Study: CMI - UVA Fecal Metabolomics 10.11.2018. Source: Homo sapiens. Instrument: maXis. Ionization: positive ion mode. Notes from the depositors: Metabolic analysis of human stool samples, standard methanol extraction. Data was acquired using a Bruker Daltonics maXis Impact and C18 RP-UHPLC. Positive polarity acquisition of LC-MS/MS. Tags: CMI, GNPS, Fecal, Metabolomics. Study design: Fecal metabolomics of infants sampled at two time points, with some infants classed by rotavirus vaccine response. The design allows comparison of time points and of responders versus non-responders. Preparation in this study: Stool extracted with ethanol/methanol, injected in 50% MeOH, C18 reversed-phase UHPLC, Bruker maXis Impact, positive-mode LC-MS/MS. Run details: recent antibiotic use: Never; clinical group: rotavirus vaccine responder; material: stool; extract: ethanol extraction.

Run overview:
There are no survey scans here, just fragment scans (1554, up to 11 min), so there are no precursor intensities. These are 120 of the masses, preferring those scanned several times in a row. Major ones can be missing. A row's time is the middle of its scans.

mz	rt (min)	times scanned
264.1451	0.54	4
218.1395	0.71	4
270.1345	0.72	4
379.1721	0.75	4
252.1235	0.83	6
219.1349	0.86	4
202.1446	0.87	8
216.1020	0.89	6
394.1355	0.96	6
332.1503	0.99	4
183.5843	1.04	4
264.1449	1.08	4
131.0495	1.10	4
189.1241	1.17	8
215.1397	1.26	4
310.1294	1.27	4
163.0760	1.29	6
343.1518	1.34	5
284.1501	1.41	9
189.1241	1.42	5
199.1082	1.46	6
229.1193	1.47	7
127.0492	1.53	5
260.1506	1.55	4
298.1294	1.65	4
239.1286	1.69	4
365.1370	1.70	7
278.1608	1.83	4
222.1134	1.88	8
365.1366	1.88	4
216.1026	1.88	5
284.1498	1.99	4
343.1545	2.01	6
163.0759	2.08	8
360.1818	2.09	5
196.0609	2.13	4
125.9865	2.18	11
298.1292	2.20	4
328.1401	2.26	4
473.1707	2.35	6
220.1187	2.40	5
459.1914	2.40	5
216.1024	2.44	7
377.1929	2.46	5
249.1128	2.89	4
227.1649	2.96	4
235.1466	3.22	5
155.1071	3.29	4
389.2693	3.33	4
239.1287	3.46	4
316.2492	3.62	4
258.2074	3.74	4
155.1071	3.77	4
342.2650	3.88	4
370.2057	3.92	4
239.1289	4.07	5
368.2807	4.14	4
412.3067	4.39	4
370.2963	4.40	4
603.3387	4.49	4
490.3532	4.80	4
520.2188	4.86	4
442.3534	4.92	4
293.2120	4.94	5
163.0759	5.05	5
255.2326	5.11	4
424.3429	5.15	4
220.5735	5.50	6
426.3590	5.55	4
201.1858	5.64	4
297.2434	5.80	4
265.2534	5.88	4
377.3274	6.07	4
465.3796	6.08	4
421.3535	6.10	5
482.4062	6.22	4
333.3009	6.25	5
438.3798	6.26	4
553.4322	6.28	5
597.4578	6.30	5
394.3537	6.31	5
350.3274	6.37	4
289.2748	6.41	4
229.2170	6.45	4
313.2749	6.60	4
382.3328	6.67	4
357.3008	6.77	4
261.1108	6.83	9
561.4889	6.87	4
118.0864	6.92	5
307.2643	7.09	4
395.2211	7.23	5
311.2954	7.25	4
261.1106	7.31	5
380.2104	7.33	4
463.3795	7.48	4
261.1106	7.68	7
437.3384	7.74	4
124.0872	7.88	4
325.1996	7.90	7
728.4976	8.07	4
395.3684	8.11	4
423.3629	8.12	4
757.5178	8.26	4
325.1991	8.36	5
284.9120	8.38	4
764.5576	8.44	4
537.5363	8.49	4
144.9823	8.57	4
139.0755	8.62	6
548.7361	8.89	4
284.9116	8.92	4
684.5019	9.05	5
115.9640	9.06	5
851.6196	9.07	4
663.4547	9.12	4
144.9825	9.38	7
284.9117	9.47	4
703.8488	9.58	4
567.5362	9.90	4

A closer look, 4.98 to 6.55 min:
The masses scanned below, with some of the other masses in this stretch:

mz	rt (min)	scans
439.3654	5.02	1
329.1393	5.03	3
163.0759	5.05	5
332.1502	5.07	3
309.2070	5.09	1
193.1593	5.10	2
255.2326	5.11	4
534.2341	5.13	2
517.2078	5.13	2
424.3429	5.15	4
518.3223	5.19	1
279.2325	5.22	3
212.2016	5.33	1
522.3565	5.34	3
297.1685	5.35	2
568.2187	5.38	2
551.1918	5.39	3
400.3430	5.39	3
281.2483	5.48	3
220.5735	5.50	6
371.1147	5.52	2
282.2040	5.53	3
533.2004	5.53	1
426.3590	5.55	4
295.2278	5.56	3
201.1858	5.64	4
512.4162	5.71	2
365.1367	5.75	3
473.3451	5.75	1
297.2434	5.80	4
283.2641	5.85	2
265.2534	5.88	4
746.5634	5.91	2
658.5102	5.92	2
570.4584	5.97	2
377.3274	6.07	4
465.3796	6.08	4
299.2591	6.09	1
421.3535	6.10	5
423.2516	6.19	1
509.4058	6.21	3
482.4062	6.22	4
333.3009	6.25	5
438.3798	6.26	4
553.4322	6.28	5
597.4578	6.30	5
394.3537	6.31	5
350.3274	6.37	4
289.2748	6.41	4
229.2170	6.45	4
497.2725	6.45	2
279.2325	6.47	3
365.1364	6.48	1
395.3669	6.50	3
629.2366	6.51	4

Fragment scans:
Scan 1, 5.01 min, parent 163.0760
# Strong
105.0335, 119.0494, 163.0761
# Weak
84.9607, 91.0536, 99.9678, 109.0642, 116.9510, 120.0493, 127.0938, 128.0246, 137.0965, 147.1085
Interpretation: Ion formula C10H11O2+; adduct and structure open. A better scan would help confirm this. (p = 0.98).
Peaks: 163.0761 C10H11O2+ precursor; 119.0494 C8H7O+; 109.0642 C7H9O+; 105.0335 C7H5O+; 91.0536 C7H7+
Candidates for C10H10O2 [M+H]+, with the chance of each: 13% Benzoylacetone, CC(=O)CC(=O)c1ccccc1; 87% something else

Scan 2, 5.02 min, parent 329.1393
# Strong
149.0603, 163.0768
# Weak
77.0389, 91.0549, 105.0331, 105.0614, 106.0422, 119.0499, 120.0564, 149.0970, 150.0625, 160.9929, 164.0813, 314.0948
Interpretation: [M+H]+ of C19H20O5; best candidate, uncertain: 2-(2-benzoyloxyethoxy)ethyl 4-methylbenzoate, Cc1ccc(C(=O)OCCOCCOC(=O)c2ccccc2)cc1. (p = 0.61). Likely class: Benzene and substituted derivatives.
Peaks: 149.0603 C9H9O2+; 119.0499 C8H7O+; 105.0331 C7H5O+
Candidates for C19H20O5 [M+H]+, with the chance of each: 61% 2-(2-benzoyloxyethoxy)ethyl 4-methylbenzoate, Cc1ccc(C(=O)OCCOCCOC(=O)c2ccccc2)cc1; 39% something else

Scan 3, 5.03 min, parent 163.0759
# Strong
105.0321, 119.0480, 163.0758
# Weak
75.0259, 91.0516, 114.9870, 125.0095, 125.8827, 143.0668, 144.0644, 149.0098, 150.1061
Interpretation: Ion formula C10H11O2+; adduct and structure open. A better scan would help confirm this.

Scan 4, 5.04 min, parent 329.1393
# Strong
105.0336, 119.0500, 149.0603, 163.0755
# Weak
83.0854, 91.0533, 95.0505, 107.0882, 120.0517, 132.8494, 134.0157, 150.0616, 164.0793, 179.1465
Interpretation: Ion formula C19H21O5+; adduct and structure open. (p = 1.00). Likely class: Benzene and substituted derivatives.
Peaks: 163.0755 C10H11O2+; 149.0603 C9H9O2+; 119.0500 C8H7O+; 105.0336 C7H5O+

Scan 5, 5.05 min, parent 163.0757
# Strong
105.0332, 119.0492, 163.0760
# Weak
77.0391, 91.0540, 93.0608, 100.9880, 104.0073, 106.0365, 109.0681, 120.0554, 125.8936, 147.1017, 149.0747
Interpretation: Ion formula C10H11O2+; adduct and structure open. A better scan would help confirm this. (p = 0.98).
Peaks: 163.0760 C10H11O2+ precursor; 119.0492 C8H7O+; 105.0332 C7H5O+; 91.0540 C7H7+; 77.0391 C6H5+
Candidates for C10H10O2 [M+H]+, with the chance of each: 13% Benzoylacetone, CC(=O)CC(=O)c1ccccc1; 87% something else

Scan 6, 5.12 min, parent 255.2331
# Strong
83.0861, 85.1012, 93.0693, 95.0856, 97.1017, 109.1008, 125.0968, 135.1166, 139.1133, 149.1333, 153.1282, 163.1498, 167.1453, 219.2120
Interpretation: Ion formula C16H31O2+; adduct and structure open. (p = 1.00).
Peaks: 219.2120 C16H27+; 153.1282 C10H17O+; 135.1166 C10H15+; 125.0968 C8H13O+; 109.1008 C8H13+; 97.1017 C7H13+; 95.0856 C7H11+; 93.0693 C7H9+; 85.1012 C6H13+; 83.0861 C6H11+

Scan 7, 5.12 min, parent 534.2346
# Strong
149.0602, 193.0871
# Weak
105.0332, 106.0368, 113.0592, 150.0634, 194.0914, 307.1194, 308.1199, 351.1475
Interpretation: Likely formula C27H32O10 ([M+NH4]+, ion C27H36NO10+). (p = 0.98). Likely class: Benzene and substituted derivatives.
Peaks: 307.1194 C16H19O6+; 193.0871 C11H13O3+; 149.0602 C9H9O2+; 105.0332 C7H5O+
Candidates for C27H32O10 [M+NH4]+, with the chance of each: 20% O=C(CCCC(=O)OCCOCCOC(=O)c1ccccc1)OCCOCCOC(=O)c1ccccc1 (in silico); 80% something else

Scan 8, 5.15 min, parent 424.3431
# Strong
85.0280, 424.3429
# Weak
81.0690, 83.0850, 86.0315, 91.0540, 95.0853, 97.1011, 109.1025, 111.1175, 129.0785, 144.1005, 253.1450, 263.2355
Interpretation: Ion formula C25H46NO4+; adduct and structure open. (p = 1.00). Likely class: Fatty Acyls.
Peaks: 424.3429 C25H46NO4+ precursor; 85.0280 C4H5O2+; 83.0850 C6H11+

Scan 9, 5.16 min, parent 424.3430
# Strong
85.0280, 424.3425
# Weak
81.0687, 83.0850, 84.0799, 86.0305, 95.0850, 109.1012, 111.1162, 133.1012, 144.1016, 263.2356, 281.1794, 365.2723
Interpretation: Ion formula C25H46NO4+; adduct and structure open. (p = 1.00). Likely class: Fatty Acyls.
Peaks: 424.3425 C25H46NO4+ precursor; 144.1016 C7H14NO2+; 95.0850 C7H11+; 85.0280 C4H5O2+

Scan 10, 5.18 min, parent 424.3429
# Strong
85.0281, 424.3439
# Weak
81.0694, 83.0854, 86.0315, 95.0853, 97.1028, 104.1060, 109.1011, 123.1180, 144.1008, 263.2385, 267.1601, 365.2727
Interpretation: Ion formula C25H46NO4+; adduct and structure open. (p = 1.00). Likely class: Fatty Acyls.
Peaks: 424.3439 C25H46NO4+ precursor; 95.0853 C7H11+; 85.0281 C4H5O2+; 83.0854 C6H11+

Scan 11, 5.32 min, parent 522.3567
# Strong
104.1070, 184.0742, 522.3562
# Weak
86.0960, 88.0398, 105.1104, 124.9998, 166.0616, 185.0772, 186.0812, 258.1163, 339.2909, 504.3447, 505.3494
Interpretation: Level 3: LPC 18:1 | C26H52NO7P | [M+H]+.
Peaks: 522.3562 C26H53NO7P+ precursor; 504.3447 C26H51NO6P+; 339.2909 C21H39O3+; 184.0742 C5H15NO4P+; 124.9998 C2H6O4P+; 104.1070 C5H14NO+; 86.0960 C5H12N+

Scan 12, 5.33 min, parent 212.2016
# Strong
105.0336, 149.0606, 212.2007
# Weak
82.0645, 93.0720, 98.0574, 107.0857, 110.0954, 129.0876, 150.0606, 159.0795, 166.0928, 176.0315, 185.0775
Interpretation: Tentative composition C13H26NO+. A better scan would help confirm this.

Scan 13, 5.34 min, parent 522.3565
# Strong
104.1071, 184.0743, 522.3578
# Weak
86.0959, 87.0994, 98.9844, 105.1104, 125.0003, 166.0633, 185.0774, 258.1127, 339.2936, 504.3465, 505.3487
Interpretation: Lipid: LPC 18:1 (C26H52NO7P, [M+H]+). The chain is known only by its carbons and double bonds.
Peaks: 522.3578 C26H53NO7P+ precursor; 504.3465 C26H51NO6P+; 184.0743 C5H15NO4P+; 125.0003 C2H6O4P+; 104.1071 C5H14NO+; 86.0959 C5H12N+

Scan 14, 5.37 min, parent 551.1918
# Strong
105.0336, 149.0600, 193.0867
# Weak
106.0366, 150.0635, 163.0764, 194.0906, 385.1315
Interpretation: Ion formula C30H31O10+; adduct and structure open. (p = 0.99). Likely class: Benzene and substituted derivatives.
Peaks: 193.0867 C11H13O3+; 149.0600 C9H9O2+; 105.0336 C7H5O+

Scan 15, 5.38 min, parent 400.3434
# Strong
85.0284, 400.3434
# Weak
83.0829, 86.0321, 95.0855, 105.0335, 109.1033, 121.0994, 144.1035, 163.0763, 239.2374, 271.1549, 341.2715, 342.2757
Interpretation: Level 3: CAR 16:0 | C23H45NO4 | [M+H]+.
Peaks: 163.0763 C10H11O2+; 105.0335 C7H5O+; 85.0284 C4H5O2+

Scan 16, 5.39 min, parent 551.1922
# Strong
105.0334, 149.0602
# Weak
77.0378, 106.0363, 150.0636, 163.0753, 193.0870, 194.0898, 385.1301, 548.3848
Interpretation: Ion formula C30H31O10+; adduct and structure open. (p = 0.99). Likely class: Benzene and substituted derivatives.
Peaks: 193.0870 C11H13O3+; 149.0602 C9H9O2+; 105.0334 C7H5O+

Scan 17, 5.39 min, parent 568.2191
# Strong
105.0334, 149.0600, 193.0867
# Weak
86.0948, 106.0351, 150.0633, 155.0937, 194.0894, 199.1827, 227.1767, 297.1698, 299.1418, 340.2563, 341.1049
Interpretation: Likely formula C30H30O10 ([M+NH4]+, ion C30H34NO10+). (p = 0.98).
Peaks: 193.0867 C11H13O3+; 149.0600 C9H9O2+; 105.0334 C7H5O+
Candidates for C30H30O10 [M+NH4]+, with the chance of each: 19% O=C(OCCOCCOC(=O)c1ccccc1C(=O)OCCOCCOC(=O)c1ccccc1)c1ccccc1 (in silico); 81% something else

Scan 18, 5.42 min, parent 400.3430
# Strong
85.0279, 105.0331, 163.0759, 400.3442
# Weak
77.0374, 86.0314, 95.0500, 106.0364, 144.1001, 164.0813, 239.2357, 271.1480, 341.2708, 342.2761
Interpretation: Ion formula C23H46NO4+; adduct and structure open. (p = 1.00). Likely class: Fatty Acyls.
Peaks: 400.3442 C23H46NO4+ precursor; 341.2708 C20H37O4+; 163.0759 C10H11O2+; 105.0331 C7H5O+; 85.0279 C4H5O2+

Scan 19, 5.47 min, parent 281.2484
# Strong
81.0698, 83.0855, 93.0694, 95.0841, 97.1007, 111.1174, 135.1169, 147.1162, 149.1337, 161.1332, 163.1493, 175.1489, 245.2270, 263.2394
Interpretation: Ion formula C18H33O2+; adduct and structure open. (p = 1.00). Likely class: Fatty Acyls.
Peaks: 245.2270 C18H29+; 163.1493 C12H19+; 149.1337 C11H17+; 147.1162 C11H15+; 135.1169 C10H15+; 111.1174 C8H15+; 97.1007 C7H13+; 93.0694 C7H9+; 83.0855 C6H11+; 81.0698 C6H9+

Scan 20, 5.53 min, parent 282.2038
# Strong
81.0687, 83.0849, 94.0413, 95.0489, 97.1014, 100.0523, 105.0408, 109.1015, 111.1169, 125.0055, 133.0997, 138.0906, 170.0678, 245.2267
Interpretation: Small ions: 111.1169 C8H15+, 97.1014 C7H13+. Formula: undetermined. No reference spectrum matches.

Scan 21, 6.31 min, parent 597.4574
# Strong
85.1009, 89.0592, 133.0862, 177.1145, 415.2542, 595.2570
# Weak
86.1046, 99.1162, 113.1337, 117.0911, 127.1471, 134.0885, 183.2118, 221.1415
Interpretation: Likely formula C31H64O10 ([M+H]+, ion C31H65O10+). (p = 0.81). Likely class: Organooxygen compounds.
Peaks: 415.2542 C18H39O10+; 183.2118 C13H27+; 133.0862 C6H13O3+; 117.0911 C6H13O2+; 113.1337 C8H17+; 99.1162 C7H15+; 89.0592 C4H9O2+; 85.1009 C6H13+
Candidates for C31H64O10 [M+H]+, with the chance of each: 35% CCCCCCCCCCCCCOCCOCCOCCOCCOCCOCCOCCOCCOCCO; 4% CCCCCCCCCCC(C)COCCOCCOCCOCCOCCOCCOCCOCCOCCO; 4% CC(C)CCCCCCCCCCOCCOCCOCCOCCOCCOCCOCCOCCOCCO; 3% CCCCCCCC(CCCCC)OCCOCCOCCOCCOCCOCCOCCOCCOCCO; 54% something else

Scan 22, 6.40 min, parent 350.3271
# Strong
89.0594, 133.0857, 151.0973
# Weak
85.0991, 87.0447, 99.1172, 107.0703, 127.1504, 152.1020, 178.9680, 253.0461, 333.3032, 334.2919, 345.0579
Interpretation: [M+NH4]+ of C19H40O4; a weak lead is 2-[2-(2-tridecoxyethoxy)ethoxy]ethanol, CCCCCCCCCCCCCOCCOCCOCCO or something close to it. (p = 0.69). Likely class: Organooxygen compounds.
Peaks: 151.0973 C6H15O4+; 107.0703 C4H11O3+; 99.1172 C7H15+; 87.0447 C4H7O2+

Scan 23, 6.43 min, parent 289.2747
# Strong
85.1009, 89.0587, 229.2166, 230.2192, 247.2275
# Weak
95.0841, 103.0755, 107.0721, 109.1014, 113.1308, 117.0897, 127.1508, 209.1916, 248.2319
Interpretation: Tentative composition C17H37O3+. A better scan would help confirm this. (p = 0.80).
Peaks: 247.2275 C14H31O3+; 229.2166 C14H29O2+; 109.1014 C8H13+; 103.0755 C5H11O2+; 85.1009 C6H13+
Candidates for C17H36O3 [M+H]+, with the chance of each: 12% 2-(2-tridecoxyethoxy)ethanol, CCCCCCCCCCCCCOCCOCCO; 6% 2-[2-(11-methyldodecoxy)ethoxy]ethanol, CC(C)CCCCCCCCCCOCCOCCO; 82% something else

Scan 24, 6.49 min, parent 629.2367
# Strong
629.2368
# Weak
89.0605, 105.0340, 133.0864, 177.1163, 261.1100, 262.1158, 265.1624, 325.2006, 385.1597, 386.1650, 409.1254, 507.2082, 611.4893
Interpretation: Tentative composition C36H37O10+. This ion alone may not settle the call.

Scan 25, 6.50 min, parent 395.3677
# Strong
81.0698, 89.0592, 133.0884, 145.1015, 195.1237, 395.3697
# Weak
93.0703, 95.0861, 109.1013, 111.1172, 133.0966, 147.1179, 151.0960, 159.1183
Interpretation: Tentative composition C29H47+. A better scan would help confirm this.

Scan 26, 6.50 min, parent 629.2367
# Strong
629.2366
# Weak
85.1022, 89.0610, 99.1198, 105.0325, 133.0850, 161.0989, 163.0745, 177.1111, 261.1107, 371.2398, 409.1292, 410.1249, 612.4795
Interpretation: Tentative composition C36H37O10+. This ion alone may not settle the call.

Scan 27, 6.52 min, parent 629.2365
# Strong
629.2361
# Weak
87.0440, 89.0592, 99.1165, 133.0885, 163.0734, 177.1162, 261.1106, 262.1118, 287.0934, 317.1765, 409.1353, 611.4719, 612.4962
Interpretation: Small ions: 99.1165 C7H15+, 89.0592 C4H9O2+, 87.0440 C4H7O2+. Formula: undetermined. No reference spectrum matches.

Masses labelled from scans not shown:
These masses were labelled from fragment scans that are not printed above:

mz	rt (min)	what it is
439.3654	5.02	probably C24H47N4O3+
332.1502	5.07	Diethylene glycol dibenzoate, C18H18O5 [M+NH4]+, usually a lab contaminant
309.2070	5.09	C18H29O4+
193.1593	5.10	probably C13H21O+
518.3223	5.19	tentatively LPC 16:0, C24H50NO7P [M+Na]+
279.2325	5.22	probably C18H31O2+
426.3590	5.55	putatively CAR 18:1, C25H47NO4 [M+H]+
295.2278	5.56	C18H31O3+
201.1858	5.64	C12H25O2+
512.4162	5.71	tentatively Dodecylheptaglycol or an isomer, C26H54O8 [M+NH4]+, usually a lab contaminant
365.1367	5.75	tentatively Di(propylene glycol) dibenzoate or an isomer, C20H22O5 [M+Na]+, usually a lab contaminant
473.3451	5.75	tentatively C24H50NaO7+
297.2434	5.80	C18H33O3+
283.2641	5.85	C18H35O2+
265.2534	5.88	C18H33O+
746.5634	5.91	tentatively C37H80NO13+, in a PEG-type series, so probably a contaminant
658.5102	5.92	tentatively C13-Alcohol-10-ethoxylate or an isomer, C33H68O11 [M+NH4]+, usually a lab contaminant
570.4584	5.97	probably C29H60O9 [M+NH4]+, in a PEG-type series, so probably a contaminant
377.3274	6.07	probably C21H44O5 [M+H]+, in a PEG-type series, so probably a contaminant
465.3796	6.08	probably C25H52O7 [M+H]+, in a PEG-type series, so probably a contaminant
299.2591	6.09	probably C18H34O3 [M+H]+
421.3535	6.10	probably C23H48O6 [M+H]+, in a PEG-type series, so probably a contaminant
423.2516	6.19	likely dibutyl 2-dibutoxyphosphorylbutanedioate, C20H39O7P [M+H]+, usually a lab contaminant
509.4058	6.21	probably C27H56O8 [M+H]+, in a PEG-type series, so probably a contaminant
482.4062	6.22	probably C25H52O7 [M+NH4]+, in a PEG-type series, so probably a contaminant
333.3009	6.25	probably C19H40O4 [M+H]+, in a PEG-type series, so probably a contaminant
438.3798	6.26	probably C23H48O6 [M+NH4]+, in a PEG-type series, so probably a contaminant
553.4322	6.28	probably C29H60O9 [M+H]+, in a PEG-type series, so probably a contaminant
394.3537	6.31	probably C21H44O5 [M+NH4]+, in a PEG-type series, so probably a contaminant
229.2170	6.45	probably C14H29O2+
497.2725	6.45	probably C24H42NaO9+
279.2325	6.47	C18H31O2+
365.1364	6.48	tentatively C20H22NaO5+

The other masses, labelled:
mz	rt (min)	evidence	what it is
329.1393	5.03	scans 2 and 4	tentatively 2-(2-benzoyloxyethoxy)ethyl 4-methylbenzoate, C19H20O5 [M+H]+, usually a lab contaminant
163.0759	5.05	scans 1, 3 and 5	probably C10H11O2+
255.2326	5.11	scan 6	C16H31O2+
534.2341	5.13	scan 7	probably C27H32O10 [M+NH4]+
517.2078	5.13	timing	probably [M+H]+ of the molecule that gives 534.2341 (C27H32O10)
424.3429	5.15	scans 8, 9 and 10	C25H46NO4+
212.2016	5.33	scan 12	tentatively C13H26NO+
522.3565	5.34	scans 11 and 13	LPC 18:1, C26H52NO7P [M+H]+
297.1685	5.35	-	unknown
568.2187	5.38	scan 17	probably C30H30O10 [M+NH4]+
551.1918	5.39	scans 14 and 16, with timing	probably [M+H]+ of the molecule that gives 568.2187 (C30H30O10)
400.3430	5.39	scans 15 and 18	CAR 16:0, C23H45NO4 [M+H]+
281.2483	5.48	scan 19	C18H33O2+
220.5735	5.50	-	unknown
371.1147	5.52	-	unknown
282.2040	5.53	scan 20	unknown
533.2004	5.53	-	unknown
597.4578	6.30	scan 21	probably C31H64O10 [M+H]+, in a PEG-type series, so probably a contaminant
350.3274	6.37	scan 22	tentatively 2-[2-(2-tridecoxyethoxy)ethoxy]ethanol or an isomer, C19H40O4 [M+NH4]+, usually a lab contaminant
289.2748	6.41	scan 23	tentatively C17H37O3+, in a PEG-type series, so probably a contaminant
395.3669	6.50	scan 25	tentatively C29H47+
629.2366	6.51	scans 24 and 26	tentatively C36H37O10+

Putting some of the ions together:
- At 5.13 min, 2 masses probably come from one molecule, C27H32O10: 534.2341 [M+NH4]+ and 517.2078 [M+H]+.
- At 5.38 min, 2 masses probably come from one molecule, C30H30O10: 568.2187 [M+NH4]+ and 551.1918 [M+H]+.